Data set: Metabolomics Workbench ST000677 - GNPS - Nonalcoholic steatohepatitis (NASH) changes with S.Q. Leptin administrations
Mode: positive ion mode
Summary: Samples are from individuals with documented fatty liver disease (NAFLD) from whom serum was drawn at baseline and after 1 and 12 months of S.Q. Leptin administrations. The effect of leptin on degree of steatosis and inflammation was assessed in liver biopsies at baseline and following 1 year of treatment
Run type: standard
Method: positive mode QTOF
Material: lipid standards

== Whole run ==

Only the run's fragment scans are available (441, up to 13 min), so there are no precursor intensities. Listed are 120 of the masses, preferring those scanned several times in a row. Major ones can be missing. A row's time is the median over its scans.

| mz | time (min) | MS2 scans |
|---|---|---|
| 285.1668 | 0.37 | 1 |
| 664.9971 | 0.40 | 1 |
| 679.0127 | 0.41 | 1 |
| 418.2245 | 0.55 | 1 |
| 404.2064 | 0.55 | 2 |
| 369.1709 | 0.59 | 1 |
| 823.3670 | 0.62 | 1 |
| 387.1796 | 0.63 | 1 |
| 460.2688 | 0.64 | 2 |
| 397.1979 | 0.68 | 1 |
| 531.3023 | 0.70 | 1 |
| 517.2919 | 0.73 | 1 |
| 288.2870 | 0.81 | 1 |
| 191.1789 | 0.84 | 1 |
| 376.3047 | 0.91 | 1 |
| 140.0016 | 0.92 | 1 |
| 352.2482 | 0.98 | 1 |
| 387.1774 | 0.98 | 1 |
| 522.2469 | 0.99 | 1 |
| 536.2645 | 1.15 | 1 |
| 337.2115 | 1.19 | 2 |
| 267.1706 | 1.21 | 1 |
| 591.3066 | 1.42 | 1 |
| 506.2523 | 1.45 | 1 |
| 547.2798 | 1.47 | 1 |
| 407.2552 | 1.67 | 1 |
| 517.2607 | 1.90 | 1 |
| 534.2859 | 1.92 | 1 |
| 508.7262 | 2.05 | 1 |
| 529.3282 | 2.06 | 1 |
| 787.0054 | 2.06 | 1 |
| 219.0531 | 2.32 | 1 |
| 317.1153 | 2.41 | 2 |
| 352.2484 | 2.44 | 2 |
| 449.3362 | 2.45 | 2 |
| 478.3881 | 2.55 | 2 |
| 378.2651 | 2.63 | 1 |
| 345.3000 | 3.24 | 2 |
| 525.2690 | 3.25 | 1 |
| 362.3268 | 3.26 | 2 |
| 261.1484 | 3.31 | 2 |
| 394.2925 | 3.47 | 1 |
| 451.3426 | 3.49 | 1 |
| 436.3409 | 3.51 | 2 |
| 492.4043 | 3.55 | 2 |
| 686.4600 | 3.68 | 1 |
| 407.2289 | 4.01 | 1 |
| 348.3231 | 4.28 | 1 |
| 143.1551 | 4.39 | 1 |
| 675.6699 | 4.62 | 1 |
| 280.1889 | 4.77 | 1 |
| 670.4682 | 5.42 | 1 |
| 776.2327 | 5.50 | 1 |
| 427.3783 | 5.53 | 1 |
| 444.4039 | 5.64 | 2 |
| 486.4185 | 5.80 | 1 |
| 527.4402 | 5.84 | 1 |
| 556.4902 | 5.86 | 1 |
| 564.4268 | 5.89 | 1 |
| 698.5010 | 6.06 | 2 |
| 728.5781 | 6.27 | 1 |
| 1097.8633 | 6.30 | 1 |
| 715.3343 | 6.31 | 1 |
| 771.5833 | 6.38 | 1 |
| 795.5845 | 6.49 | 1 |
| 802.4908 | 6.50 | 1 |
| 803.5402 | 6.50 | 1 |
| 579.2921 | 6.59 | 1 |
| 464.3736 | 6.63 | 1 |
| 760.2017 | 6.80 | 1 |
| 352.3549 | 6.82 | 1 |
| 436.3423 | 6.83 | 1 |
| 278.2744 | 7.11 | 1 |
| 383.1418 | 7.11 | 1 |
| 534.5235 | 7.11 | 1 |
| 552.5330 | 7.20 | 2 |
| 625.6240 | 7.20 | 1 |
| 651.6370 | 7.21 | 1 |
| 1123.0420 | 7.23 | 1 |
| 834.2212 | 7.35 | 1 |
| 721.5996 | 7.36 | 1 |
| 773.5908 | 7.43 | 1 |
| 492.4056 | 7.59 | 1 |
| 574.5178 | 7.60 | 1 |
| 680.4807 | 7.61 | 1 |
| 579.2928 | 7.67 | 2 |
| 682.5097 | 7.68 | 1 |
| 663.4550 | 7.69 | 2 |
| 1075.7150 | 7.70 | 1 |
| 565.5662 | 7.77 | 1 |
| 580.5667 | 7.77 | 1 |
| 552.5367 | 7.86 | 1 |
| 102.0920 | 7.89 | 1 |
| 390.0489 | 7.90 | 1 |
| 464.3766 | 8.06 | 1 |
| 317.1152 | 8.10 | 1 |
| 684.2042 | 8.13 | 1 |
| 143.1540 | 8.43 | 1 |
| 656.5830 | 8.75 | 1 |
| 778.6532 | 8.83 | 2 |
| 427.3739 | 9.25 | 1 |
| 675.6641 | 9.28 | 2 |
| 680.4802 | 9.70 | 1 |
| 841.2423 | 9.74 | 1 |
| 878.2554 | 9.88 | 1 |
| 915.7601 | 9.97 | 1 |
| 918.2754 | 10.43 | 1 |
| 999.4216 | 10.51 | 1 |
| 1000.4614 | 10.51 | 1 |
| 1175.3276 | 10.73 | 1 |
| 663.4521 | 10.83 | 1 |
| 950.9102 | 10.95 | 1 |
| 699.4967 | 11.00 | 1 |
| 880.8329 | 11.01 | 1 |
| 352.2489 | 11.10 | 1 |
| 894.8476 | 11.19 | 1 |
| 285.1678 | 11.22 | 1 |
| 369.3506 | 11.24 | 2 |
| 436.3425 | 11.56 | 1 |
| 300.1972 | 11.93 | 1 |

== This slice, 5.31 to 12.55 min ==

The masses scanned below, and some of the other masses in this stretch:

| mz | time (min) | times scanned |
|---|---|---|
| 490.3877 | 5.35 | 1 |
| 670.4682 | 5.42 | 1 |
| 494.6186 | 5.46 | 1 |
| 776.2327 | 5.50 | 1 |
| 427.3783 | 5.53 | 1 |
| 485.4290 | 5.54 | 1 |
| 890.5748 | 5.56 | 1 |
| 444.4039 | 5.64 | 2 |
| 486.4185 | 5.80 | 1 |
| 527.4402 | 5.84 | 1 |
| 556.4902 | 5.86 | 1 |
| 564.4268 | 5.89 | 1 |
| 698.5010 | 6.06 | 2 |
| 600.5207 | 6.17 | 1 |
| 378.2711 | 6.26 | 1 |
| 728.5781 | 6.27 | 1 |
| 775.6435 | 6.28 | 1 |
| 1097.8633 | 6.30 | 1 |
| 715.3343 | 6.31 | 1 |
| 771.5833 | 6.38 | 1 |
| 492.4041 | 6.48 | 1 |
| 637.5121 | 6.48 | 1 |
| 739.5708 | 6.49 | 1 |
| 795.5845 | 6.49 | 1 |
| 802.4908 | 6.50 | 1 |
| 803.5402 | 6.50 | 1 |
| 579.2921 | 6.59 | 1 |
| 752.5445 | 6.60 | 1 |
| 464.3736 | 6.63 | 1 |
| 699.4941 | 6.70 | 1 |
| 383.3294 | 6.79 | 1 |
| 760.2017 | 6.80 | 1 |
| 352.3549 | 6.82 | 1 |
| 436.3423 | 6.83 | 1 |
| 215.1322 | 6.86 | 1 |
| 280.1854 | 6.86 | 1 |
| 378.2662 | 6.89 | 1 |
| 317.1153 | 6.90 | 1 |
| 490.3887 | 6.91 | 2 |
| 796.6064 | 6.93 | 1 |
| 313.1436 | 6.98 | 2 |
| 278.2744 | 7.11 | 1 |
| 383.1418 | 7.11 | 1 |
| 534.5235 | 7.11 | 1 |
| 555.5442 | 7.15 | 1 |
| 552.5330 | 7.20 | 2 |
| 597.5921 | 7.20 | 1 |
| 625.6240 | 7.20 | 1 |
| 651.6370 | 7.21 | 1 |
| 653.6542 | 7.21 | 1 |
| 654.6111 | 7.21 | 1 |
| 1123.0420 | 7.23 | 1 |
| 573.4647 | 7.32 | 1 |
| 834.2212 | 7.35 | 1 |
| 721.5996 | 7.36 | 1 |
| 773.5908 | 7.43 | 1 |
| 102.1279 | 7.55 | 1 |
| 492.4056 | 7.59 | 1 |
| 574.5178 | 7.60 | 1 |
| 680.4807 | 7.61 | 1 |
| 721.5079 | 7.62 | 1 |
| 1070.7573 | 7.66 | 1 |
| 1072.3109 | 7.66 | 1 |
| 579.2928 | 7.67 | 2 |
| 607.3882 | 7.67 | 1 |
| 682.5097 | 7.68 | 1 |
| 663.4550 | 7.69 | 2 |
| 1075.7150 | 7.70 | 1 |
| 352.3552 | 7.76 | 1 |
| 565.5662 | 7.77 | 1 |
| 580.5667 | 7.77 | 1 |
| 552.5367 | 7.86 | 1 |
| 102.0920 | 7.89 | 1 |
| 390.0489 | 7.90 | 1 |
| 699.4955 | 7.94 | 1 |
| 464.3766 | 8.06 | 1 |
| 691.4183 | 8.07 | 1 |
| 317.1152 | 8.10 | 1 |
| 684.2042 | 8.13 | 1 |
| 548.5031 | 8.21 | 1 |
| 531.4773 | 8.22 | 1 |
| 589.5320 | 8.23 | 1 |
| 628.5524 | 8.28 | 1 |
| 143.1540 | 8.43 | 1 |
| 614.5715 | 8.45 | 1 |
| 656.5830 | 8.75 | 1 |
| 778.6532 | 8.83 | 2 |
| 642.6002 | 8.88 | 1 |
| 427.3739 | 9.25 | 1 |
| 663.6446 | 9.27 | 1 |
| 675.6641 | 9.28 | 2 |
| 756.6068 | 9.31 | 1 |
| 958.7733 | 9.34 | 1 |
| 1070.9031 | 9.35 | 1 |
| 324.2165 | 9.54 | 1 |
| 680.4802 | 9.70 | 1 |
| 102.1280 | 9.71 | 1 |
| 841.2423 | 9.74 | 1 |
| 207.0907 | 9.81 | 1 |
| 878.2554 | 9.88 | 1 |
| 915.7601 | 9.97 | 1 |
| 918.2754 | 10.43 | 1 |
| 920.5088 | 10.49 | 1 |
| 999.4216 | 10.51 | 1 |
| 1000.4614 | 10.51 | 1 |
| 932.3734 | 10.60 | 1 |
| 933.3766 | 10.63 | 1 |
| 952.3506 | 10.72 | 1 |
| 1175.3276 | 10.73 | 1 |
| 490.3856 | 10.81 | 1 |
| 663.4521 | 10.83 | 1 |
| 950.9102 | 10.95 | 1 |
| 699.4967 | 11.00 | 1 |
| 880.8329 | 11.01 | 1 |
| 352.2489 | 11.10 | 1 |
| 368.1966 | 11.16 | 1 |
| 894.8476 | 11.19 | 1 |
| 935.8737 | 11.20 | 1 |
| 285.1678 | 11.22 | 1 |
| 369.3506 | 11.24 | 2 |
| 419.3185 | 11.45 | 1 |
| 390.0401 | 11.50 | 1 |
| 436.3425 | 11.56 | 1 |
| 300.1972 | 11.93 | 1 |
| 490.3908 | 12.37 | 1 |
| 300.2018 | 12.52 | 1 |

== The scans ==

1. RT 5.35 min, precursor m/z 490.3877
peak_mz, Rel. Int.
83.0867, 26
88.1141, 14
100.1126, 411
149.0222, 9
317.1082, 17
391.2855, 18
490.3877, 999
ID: Likely formula C30H51NO4 ([M+H]+, ion C30H52NO4+).
Peak assignments: 83.0867 = C6H11+; 100.1126 = C6H14N+; 391.2855 = C24H39O4+ loss of C6H13N; 490.3877 = C30H52NO4+ (precursor)

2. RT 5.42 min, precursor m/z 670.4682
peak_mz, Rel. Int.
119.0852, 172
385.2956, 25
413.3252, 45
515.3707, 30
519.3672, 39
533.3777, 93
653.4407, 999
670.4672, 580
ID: Likely formula C40H60O7 ([M+NH4]+, ion C40H64NO7+).
Peak assignments: 119.0852 = C9H11+; 413.3252 = C24H45O5+; 533.3777 = C32H53O6+; 653.4407 = C40H61O7+ loss of NH3; 670.4672 = C40H64NO7+ (precursor)

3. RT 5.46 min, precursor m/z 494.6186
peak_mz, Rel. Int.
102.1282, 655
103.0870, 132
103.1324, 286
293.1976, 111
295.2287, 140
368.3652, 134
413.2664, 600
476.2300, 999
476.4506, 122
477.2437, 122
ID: Fragments with one fitting formula: 103.0870 C4H11N2O+, 102.1282 C6H16N+.

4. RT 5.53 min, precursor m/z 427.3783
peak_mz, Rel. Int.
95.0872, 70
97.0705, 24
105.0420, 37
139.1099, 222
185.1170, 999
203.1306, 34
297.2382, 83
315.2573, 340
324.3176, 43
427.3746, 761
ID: Tentative composition C26H51O4+. Likely class: Fatty Acyls. This scan alone may not settle the call.
Peak assignments: 139.1099 = C9H15O+; 185.1170 = C10H17O3+; 427.3746 = C26H51O4+ (precursor)
Chance of each structure for C26H50O4 [M+H]+: Dioctyl sebacate, CCCCCCCCOC(=O)CCCCCCCCC(=O)OCCCCCCCC (0.07); bis (2ethylhexyl) sebacate, CCCCC(CC)COC(=O)CCCCCCCCC(=O)OCC(CC)CCCC (0.03); none of these (0.90)

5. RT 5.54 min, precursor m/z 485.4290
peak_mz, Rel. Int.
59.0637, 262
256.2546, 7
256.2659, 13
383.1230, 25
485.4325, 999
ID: Ion formula C28H57N2O4+; adduct and structure open. This ion alone may not settle the call.

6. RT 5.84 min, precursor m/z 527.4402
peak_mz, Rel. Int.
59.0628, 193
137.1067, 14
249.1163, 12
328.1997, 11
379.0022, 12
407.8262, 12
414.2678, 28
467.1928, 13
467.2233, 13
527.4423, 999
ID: Ion formula C30H59N2O5+; adduct and structure open. This ion alone may not settle the call.

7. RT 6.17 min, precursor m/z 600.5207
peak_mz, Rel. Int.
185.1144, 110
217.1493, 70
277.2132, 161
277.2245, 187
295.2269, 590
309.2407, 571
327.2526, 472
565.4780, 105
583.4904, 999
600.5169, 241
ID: Likely formula C35H66O6 ([M+NH4]+, ion C35H70NO6+).
Peak assignments: 277.2132 = C18H29O2+; 295.2269 = C18H31O3+; 309.2407 = C19H33O3+; 327.2526 = C19H35O4+; 565.4780 = C35H65O5+ loss of H2O + NH3; 583.4904 = C35H67O6+ loss of NH3; 600.5169 = C35H70NO6+ (precursor)

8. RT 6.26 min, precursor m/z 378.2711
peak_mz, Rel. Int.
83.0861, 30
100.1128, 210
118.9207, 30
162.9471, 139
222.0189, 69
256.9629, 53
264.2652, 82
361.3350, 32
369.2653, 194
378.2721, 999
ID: Fragments with one fitting formula: 100.1128 C6H14N+, 83.0861 C6H11+.

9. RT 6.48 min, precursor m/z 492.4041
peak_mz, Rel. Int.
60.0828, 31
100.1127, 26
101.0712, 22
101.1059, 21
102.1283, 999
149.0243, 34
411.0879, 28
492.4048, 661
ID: Tentative composition C30H54NO4+.

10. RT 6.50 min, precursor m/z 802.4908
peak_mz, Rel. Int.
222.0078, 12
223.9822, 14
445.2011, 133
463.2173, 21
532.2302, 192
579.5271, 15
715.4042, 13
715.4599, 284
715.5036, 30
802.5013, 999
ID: Tentative composition C40H78KNO10P+. This ion alone may not settle the call.

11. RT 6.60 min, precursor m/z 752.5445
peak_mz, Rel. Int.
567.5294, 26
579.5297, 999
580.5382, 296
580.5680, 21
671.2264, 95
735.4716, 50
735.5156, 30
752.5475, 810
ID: Formula candidates: C39H79NO10P+, score 0.29; C46H74NO7+, score 0.17.

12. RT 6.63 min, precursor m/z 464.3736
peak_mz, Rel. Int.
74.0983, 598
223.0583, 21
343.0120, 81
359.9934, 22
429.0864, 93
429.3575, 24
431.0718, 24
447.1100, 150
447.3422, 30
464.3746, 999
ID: Tentative composition C28H50NO4+. This scan alone may not settle the call.

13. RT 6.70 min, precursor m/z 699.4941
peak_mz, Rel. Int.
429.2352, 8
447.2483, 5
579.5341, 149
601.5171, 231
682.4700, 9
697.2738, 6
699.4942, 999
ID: Likely formula C37H73O8P ([M+Na]+, ion C37H73NaO8P+). Likely class: Glycerophospholipids. This scan alone may not settle the call.
Peak assignments: 579.5341 = C35H72NaO4+; 601.5171 = C37H70NaO4+ loss of H3PO4; 699.4942 = C37H73NaO8P+ (precursor)

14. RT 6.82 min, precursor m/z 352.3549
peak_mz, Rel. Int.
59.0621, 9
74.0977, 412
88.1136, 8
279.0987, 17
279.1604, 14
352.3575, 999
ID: Fragments with one fitting formula: 74.0977 C4H12N+. Formula candidates: C23H46NO+, score 0.57. If right, neutral C23H45NO, [M+H]+.

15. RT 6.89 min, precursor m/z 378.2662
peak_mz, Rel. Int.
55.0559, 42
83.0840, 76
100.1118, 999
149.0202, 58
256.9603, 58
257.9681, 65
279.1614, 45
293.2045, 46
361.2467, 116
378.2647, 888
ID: Fragments with one fitting formula: 100.1118 C6H14N+, 83.0840 C6H11+.

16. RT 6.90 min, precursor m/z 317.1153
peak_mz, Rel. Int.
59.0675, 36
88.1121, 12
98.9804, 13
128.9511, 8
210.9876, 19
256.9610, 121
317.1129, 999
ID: Tentative composition C16H22KO4+. This ion alone may not settle the call.

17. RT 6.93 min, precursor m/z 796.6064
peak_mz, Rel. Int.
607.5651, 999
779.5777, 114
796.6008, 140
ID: Likely formula C42H83O10P ([M+NH4]+, ion C42H87NO10P+). Likely class: Glycerophospholipids.
Peak assignments: 607.5651 = C39H75O4+; 779.5777 = C42H84O10P+ loss of NH3; 796.6008 = C42H87NO10P+ (precursor)

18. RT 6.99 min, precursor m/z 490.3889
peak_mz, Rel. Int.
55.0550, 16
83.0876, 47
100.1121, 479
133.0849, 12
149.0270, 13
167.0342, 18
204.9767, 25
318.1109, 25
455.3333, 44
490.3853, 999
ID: Likely formula C30H51NO4 ([M+H]+, ion C30H52NO4+). Likely class: Steroids and steroid derivatives.
Peak assignments: 100.1121 = C6H14N+; 490.3853 = C30H52NO4+ (precursor)

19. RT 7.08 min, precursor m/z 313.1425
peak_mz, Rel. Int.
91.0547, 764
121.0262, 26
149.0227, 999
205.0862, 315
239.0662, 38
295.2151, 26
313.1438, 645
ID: [M+H]+ of C19H20O4; probably Benzyl butyl phthalate, CCCCOC(=O)c1ccccc1C(=O)OCc1ccccc1 or a near isomer. Likely class: Benzene and substituted derivatives.
Peak assignments: 91.0547 = C7H7+; 149.0227 = C8H5O3+; 205.0862 = C12H13O3+; 313.1438 = C19H21O4+ (precursor)
Chance of each structure for C19H20O4 [M+H]+: Benzyl butyl phthalate, CCCCOC(=O)c1ccccc1C(=O)OCc1ccccc1 (0.45); none of these (0.55)

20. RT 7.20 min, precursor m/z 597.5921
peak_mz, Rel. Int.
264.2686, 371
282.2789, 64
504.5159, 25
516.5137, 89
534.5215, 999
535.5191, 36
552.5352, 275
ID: Probably Cer 37:1;O2, C37H73NO3, as [M+NH4]+.
Peak assignments: 264.2686 = C18H34N+; 282.2789 = C18H36NO+; 516.5137 = C35H66NO+; 534.5215 = C35H68NO2+; 552.5352 = C35H70NO3+ loss of C2H7N

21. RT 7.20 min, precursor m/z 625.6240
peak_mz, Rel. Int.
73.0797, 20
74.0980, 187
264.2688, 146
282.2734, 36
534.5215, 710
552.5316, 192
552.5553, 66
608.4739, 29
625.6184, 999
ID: Formula candidates: C39H81N2O3+, score 0.14.

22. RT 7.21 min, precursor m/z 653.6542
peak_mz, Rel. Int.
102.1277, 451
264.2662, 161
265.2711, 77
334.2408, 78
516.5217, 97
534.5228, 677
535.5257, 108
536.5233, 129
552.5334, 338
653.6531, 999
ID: Fragments with one fitting formula: 102.1277 C6H16N+. Formula candidates: C41H85N2O3+, score 0.15.

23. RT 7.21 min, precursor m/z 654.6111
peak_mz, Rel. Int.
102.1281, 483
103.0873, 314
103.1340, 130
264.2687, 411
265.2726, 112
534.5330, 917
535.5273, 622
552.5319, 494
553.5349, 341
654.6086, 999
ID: Fragments with one fitting formula: 103.0873 C4H11N2O+, 102.1281 C6H16N+.

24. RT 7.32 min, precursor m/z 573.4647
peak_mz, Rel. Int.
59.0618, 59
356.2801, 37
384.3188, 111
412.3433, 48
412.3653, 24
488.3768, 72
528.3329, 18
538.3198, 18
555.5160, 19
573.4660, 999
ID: Ion formula C35H66KO3+; adduct and structure open. This ion alone may not settle the call.

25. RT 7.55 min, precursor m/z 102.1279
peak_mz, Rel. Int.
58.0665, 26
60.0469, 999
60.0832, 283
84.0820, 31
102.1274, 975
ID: Tentative composition C6H16N+.

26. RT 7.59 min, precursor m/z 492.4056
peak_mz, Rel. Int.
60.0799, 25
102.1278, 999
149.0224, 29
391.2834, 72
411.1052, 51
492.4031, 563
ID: Tentative composition C30H54NO4+.
Peak assignments: 102.1278 = C6H16N+; 391.2834 = C24H39O4+; 492.4031 = C30H54NO4+ (precursor)

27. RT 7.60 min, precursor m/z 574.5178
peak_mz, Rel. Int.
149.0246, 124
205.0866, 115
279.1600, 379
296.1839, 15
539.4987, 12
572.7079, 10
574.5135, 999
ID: Tentative composition C34H70NO5+. The selected precursor is its M+2 isotope peak.

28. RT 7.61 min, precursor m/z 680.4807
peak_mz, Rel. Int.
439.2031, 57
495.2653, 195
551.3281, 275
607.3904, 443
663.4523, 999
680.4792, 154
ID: Likely Tris(2,4-di-tert-butylphenyl)phosphate, CC(C)(C)c1ccc(OP(=O)(Oc2ccc(C(C)(C)C)cc2C(C)(C)C)Oc2ccc(C(C)(C)C)cc2C(C)(C)C)c(C(C)(C)C)c1 (C42H63O4P, [M+NH4]+). Likely class: Organic phosphoric acids and derivatives.
Peak assignments: 439.2031 = C26H32O4P+; 495.2653 = C30H40O4P+; 551.3281 = C34H48O4P+; 607.3904 = C38H56O4P+ loss of C4H11N; 663.4523 = C42H64O4P+ loss of NH3; 680.4792 = C42H67NO4P+ (precursor)
Chance of each structure for C42H63O4P [M+NH4]+: Tris(2,4-di-tert-butylphenyl)phosphate, CC(C)(C)c1ccc(OP(=O)(Oc2ccc(C(C)(C)C)cc2C(C)(C)C)Oc2ccc(C(C)(C)C)cc2C(C)(C)C)c(C(C)(C)C)c1 (0.73); tris(3,5-ditert-butylphenyl) phosphate, CC(C)(C)c1cc(OP(=O)(Oc2cc(C(C)(C)C)cc(C(C)(C)C)c2)Oc2cc(C(C)(C)C)cc(C(C)(C)C)c2)cc(C(C)(C)C)c1 (0.04); none of these (0.23)

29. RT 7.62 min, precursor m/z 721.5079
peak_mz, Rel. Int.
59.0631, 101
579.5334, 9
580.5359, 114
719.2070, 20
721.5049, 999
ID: Tentative composition C44H70N2O4P+. This ion alone may not settle the call.

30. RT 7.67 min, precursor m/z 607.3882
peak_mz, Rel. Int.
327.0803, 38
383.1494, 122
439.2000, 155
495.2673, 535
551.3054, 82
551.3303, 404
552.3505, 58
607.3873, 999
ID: Likely formula C38H55O4P ([M+H]+, ion C38H56O4P+).
Peak assignments: 439.2000 = C26H32O4P+; 495.2673 = C30H40O4P+; 551.3303 = C34H48O4P+ loss of C4H8; 607.3873 = C38H56O4P+ (precursor)
Chance of each structure for C38H55O4P [M+H]+: CC(C)(C)c1ccc(OP(=O)(Oc2ccc(C(C)(C)C)cc2C(C)(C)C)Oc2ccc(C(C)(C)C)cc2C(C)(C)C)cc1 (in silico) (0.16); (2-tert-butylphenyl) bis(2,4-ditert-butylphenyl) phosphate, CC(C)(C)c1ccc(OP(=O)(Oc2ccccc2C(C)(C)C)Oc2ccc(C(C)(C)C)cc2C(C)(C)C)c(C(C)(C)C)c1 (0.04); none of these (0.80)

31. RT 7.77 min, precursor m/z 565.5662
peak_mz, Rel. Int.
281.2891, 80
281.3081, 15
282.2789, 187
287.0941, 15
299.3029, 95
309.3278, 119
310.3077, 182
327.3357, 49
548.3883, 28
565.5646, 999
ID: [M+H]+ of C36H72N2O2; probably N-[2-(hexadecanoylamino)ethyl]octadecanamide, CCCCCCCCCCCCCCCCCC(=O)NCCNC(=O)CCCCCCCCCCCCCCC or a near isomer. Likely class: Fatty Acyls.
Peak assignments: 282.2789 = C18H36NO+; 299.3029 = C18H39N2O+; 309.3278 = C20H41N2+; 310.3077 = C20H40NO+; 327.3357 = C20H43N2O+; 565.5646 = C36H73N2O2+ (precursor)

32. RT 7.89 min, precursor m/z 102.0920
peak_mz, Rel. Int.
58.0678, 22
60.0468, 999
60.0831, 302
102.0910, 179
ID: Tentative composition C5H12NO+. Much of the strong signal is not assigned to this ion.

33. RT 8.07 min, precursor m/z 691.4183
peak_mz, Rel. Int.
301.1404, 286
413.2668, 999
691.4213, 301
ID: Ion formula C40H60NaO8+; adduct and structure open. This scan alone may not settle the call.

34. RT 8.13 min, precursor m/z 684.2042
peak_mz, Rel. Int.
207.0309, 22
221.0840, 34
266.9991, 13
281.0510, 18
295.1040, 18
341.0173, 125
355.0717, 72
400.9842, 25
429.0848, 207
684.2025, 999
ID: Reads as siloxane background ion.

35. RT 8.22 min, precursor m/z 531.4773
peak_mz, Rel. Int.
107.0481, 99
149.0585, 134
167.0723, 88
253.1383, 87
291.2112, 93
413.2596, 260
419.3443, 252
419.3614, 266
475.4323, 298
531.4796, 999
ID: Ion formula C35H63O3+; adduct and structure open. This ion alone may not settle the call.

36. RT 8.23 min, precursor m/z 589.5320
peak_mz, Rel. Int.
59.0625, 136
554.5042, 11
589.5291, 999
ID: Tentative composition C37H69N2O3+. This ion alone may not settle the call.

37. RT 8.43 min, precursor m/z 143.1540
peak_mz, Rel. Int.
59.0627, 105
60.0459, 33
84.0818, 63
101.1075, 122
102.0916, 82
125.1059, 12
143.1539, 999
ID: Likely formula C8H18N2 ([M+H]+, ion C8H19N2+).

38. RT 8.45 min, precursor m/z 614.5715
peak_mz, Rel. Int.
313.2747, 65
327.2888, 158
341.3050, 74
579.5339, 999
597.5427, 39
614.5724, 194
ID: Tentative composition C37H76NO5+.
Peak assignments: 313.2747 = C19H37O3+; 327.2888 = C20H39O3+; 341.3050 = C21H41O3+; 579.5339 = C37H71O4+ loss of H2O + NH3; 614.5724 = C37H76NO5+ (precursor)

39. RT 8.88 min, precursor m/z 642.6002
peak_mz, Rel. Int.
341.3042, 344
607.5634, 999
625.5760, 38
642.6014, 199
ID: Tentative composition C39H80NO5+.
Peak assignments: 341.3042 = C21H41O3+; 607.5634 = C39H75O4+ loss of H2O + NH3; 642.6014 = C39H80NO5+ (precursor)

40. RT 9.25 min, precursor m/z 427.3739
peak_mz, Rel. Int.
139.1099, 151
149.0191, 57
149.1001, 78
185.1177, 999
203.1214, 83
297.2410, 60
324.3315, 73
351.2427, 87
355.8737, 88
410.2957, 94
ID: Likely formula C26H50O4 ([M+H]+, ion C26H51O4+). Likely class: Fatty Acyls. This scan alone may not settle the call.
Peak assignments: 139.1099 = C9H15O+; 185.1177 = C10H17O3+; 297.2410 = C18H33O3+
Chance of each structure for C26H50O4 [M+H]+: bis (2ethylhexyl) sebacate, CCCCC(CC)COC(=O)CCCCCCCCC(=O)OCC(CC)CCCC (0.06); Dioctyl sebacate, CCCCCCCCOC(=O)CCCCCCCCC(=O)OCCCCCCCC (0.05); none of these (0.89)

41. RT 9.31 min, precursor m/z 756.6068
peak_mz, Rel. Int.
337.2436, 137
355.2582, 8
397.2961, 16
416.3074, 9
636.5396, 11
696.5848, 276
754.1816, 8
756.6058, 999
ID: Tentative composition C45H83NNaO6+. This ion alone may not settle the call.
Peak assignments: 397.2961 = C23H41O5+; 696.5848 = C43H79NNaO4+ loss of C2H4O2; 756.6058 = C45H83NNaO6+ (precursor)

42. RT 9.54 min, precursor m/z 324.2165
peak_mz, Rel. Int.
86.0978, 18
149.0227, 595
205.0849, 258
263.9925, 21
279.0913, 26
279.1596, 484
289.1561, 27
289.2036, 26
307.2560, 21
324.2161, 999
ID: Neutral losses: C2H7N to 279.1596. Formula candidates: C18H30NO4+, score 0.69. If C18H30NO4+: assigned ions: 279.1596 C16H23O4+, 149.0227 C8H5O3+.

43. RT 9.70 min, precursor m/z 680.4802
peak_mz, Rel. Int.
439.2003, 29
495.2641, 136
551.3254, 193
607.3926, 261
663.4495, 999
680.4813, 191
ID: Likely Tris(2,4-di-tert-butylphenyl)phosphate, CC(C)(C)c1ccc(OP(=O)(Oc2ccc(C(C)(C)C)cc2C(C)(C)C)Oc2ccc(C(C)(C)C)cc2C(C)(C)C)c(C(C)(C)C)c1 (C42H63O4P, [M+NH4]+). Likely class: Organic phosphoric acids and derivatives.
Peak assignments: 495.2641 = C30H40O4P+; 551.3254 = C34H48O4P+; 607.3926 = C38H56O4P+ loss of C4H11N; 663.4495 = C42H64O4P+ loss of NH3; 680.4813 = C42H67NO4P+ (precursor)
Chance of each structure for C42H63O4P [M+NH4]+: Tris(2,4-di-tert-butylphenyl)phosphate, CC(C)(C)c1ccc(OP(=O)(Oc2ccc(C(C)(C)C)cc2C(C)(C)C)Oc2ccc(C(C)(C)C)cc2C(C)(C)C)c(C(C)(C)C)c1 (0.73); tris(3,5-ditert-butylphenyl) phosphate, CC(C)(C)c1cc(OP(=O)(Oc2cc(C(C)(C)C)cc(C(C)(C)C)c2)Oc2cc(C(C)(C)C)cc(C(C)(C)C)c2)cc(C(C)(C)C)c1 (0.04); none of these (0.23)

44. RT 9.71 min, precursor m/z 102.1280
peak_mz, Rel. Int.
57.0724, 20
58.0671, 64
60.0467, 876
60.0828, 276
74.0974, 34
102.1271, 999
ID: Tentative composition C6H16N+.

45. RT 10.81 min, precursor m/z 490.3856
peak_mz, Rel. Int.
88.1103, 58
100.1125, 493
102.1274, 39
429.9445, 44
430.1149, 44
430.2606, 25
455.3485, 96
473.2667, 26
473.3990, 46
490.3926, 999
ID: Neutral losses: H2O + NH3 to 455.3485. Fragments with one fitting formula: 102.1274 C6H16N+, 100.1125 C6H14N+.

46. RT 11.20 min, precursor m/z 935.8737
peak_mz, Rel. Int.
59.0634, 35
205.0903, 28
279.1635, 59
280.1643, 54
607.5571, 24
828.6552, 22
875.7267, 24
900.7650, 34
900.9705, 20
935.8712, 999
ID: Ion formula C58H115N2O6+; adduct and structure open. This ion alone may not settle the call.

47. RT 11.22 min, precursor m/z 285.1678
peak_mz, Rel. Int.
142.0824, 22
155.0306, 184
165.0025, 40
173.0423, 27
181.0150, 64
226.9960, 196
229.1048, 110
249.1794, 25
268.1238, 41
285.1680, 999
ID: Neutral losses: C4H8 to 229.1048.

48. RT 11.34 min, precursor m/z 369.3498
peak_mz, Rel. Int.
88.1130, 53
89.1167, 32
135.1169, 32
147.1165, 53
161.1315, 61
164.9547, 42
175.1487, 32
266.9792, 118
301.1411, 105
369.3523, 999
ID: Ion formula C27H45+; adduct and structure open. Likely class: Steroids and steroid derivatives.
Peak assignments: 135.1169 = C10H15+; 147.1165 = C11H15+; 161.1315 = C12H17+; 175.1487 = C13H19+; 369.3523 = C27H45+ (precursor)

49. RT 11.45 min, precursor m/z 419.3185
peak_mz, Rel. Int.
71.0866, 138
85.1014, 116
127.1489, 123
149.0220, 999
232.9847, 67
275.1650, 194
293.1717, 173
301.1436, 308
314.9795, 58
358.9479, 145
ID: Fragments with one fitting formula: 127.1489 C9H19+, 85.1014 C6H13+, 71.0866 C5H11+.

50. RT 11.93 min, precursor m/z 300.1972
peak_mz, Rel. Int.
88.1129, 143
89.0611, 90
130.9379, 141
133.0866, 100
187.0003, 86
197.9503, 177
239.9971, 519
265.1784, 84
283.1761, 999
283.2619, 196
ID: Fragments with one fitting formula: 89.0611 C4H9O2+, 88.1129 C5H14N+.

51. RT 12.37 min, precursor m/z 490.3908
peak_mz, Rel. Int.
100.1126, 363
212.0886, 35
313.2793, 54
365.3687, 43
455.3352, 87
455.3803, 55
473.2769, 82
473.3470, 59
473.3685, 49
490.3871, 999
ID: Tentative composition C30H52NO4+. This scan alone may not settle the call.

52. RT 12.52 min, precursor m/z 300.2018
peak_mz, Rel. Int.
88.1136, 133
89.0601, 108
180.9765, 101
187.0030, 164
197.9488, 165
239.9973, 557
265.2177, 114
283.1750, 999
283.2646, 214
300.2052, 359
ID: Tentative composition C12H30NO7+.

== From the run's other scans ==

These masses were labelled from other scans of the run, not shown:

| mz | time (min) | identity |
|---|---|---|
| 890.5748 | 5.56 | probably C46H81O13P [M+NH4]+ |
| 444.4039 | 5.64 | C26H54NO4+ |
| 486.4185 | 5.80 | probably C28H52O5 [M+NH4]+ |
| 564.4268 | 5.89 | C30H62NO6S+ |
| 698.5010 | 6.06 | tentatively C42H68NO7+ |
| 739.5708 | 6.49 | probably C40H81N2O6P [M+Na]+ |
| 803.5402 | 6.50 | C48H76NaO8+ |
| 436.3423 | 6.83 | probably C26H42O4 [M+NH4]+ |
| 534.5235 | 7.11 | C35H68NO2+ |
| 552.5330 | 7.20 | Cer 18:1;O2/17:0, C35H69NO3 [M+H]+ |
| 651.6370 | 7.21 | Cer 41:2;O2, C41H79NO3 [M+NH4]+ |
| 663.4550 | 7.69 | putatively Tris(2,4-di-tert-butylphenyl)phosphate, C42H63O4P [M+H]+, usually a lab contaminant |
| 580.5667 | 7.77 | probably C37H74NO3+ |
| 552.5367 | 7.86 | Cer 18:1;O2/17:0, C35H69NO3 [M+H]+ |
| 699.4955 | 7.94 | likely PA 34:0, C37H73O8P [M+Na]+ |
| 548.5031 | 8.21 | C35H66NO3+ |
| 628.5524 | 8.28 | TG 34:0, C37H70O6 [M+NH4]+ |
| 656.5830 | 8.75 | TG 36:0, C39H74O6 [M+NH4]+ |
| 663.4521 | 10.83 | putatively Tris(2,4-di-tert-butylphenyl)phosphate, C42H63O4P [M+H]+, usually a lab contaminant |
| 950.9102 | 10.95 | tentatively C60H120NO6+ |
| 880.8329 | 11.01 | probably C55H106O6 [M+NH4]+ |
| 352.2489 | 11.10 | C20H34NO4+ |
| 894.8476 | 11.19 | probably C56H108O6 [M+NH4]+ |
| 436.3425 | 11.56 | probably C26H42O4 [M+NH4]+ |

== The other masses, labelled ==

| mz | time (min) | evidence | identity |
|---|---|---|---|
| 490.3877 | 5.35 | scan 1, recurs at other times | probably C30H51NO4 [M+H]+ (perhaps background, or a peak's tail) |
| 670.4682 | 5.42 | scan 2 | probably C40H60O7 [M+NH4]+ |
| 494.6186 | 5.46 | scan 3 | no label |
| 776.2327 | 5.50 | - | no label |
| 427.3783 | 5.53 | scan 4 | tentatively C26H51O4+ |
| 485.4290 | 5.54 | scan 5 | probably C28H57N2O4+ |
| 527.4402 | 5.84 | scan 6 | probably C30H59N2O5+ |
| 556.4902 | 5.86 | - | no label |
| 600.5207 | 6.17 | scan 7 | probably C35H66O6 [M+NH4]+ |
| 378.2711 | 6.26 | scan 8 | no label |
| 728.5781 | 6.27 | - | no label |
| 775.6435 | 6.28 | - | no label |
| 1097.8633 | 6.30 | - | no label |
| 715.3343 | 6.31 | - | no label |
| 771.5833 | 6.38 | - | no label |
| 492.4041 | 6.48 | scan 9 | tentatively C30H54NO4+ |
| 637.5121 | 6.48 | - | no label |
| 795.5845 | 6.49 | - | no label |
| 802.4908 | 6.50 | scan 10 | tentatively C40H78KNO10P+ |
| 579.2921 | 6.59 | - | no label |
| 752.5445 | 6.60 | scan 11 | no label |
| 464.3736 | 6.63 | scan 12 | tentatively C28H50NO4+ |
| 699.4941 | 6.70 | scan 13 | probably C37H73O8P [M+Na]+ |
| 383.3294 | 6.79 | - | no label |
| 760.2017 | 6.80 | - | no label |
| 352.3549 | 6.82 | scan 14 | no label |
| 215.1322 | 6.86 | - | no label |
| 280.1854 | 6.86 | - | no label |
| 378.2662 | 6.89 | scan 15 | no label |
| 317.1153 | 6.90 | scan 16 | tentatively C16H22KO4+ |
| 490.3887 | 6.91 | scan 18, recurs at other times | probably C30H51NO4 [M+H]+ (perhaps background, or a peak's tail) |
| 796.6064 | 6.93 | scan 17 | probably C42H83O10P [M+NH4]+ |
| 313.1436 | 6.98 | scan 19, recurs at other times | likely Benzyl butyl phthalate or an isomer, C19H20O4 [M+H]+, usually a lab contaminant (perhaps background, or a peak's tail) |
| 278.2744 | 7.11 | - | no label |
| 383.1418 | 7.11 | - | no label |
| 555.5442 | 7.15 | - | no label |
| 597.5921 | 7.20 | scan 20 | likely Cer 37:1;O2, C37H73NO3 [M+NH4]+ |
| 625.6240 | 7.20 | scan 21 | no label |
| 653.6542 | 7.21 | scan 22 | no label |
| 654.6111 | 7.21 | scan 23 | no label |
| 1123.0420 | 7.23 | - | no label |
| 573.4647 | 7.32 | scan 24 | probably C35H66KO3+ |
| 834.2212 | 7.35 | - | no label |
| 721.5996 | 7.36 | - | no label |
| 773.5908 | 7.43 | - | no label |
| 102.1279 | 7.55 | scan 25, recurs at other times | tentatively C6H16N+ (perhaps background, or a peak's tail) |
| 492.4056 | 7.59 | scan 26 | tentatively C30H54NO4+ |
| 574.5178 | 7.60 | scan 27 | perhaps an isotope peak of C34H70NO5+ |
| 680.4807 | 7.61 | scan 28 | likely Tris(2,4-di-tert-butylphenyl)phosphate, C42H63O4P [M+NH4]+, usually a lab contaminant |
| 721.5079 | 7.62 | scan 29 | tentatively C44H70N2O4P+ |
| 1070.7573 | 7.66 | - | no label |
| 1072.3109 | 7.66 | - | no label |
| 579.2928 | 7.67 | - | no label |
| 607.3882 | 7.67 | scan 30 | probably C38H55O4P [M+H]+ |
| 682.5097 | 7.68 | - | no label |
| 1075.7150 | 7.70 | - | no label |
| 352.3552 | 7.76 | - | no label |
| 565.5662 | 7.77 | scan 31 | likely N-[2-(hexadecanoylamino)ethyl]octadecanamide or an isomer, C36H72N2O2 [M+H]+, usually a lab contaminant |
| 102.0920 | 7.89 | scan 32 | tentatively C5H12NO+ (the spectrum may be mixed) |
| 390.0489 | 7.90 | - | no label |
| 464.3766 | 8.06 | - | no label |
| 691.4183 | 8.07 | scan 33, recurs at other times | probably C40H60NaO8+ (perhaps background, or a peak's tail) |
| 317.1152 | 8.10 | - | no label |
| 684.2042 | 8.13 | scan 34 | probably a siloxane background ion |
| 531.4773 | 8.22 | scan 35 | probably C35H63O3+ |
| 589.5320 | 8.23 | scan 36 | tentatively C37H69N2O3+ |
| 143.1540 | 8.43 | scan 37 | probably C8H18N2 [M+H]+ |
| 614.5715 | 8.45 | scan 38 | tentatively C37H76NO5+ |
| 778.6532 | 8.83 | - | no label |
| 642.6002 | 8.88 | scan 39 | tentatively C39H80NO5+ |
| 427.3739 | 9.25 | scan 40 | probably C26H50O4 [M+H]+ |
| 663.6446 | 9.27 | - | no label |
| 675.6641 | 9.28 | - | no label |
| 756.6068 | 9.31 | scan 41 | tentatively C45H83NNaO6+ |
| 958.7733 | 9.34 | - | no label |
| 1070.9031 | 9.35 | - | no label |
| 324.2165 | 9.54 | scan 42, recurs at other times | no label (perhaps background, or a peak's tail) |
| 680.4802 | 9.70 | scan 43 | likely Tris(2,4-di-tert-butylphenyl)phosphate, C42H63O4P [M+NH4]+, usually a lab contaminant |
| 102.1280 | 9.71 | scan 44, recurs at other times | tentatively C6H16N+ (perhaps background, or a peak's tail) |
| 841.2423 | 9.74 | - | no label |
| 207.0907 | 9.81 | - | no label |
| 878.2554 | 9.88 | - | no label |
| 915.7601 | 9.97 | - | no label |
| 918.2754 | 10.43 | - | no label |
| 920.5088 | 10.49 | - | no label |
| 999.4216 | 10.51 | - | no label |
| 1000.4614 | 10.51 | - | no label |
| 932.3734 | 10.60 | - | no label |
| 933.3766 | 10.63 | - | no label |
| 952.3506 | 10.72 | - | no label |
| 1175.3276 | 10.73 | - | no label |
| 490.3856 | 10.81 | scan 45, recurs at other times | no label (perhaps background, or a peak's tail) |
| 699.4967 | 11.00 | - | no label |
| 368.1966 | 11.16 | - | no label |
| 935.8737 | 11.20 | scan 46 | probably C58H115N2O6+ |
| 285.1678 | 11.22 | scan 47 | no label |
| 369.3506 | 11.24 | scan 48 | C27H45+ |
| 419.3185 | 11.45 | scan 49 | no label |
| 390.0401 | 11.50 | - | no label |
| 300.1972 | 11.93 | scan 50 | no label |
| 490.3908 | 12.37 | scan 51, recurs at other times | tentatively C30H52NO4+ (perhaps background, or a peak's tail) |
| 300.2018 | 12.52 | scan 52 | tentatively C12H30NO7+ |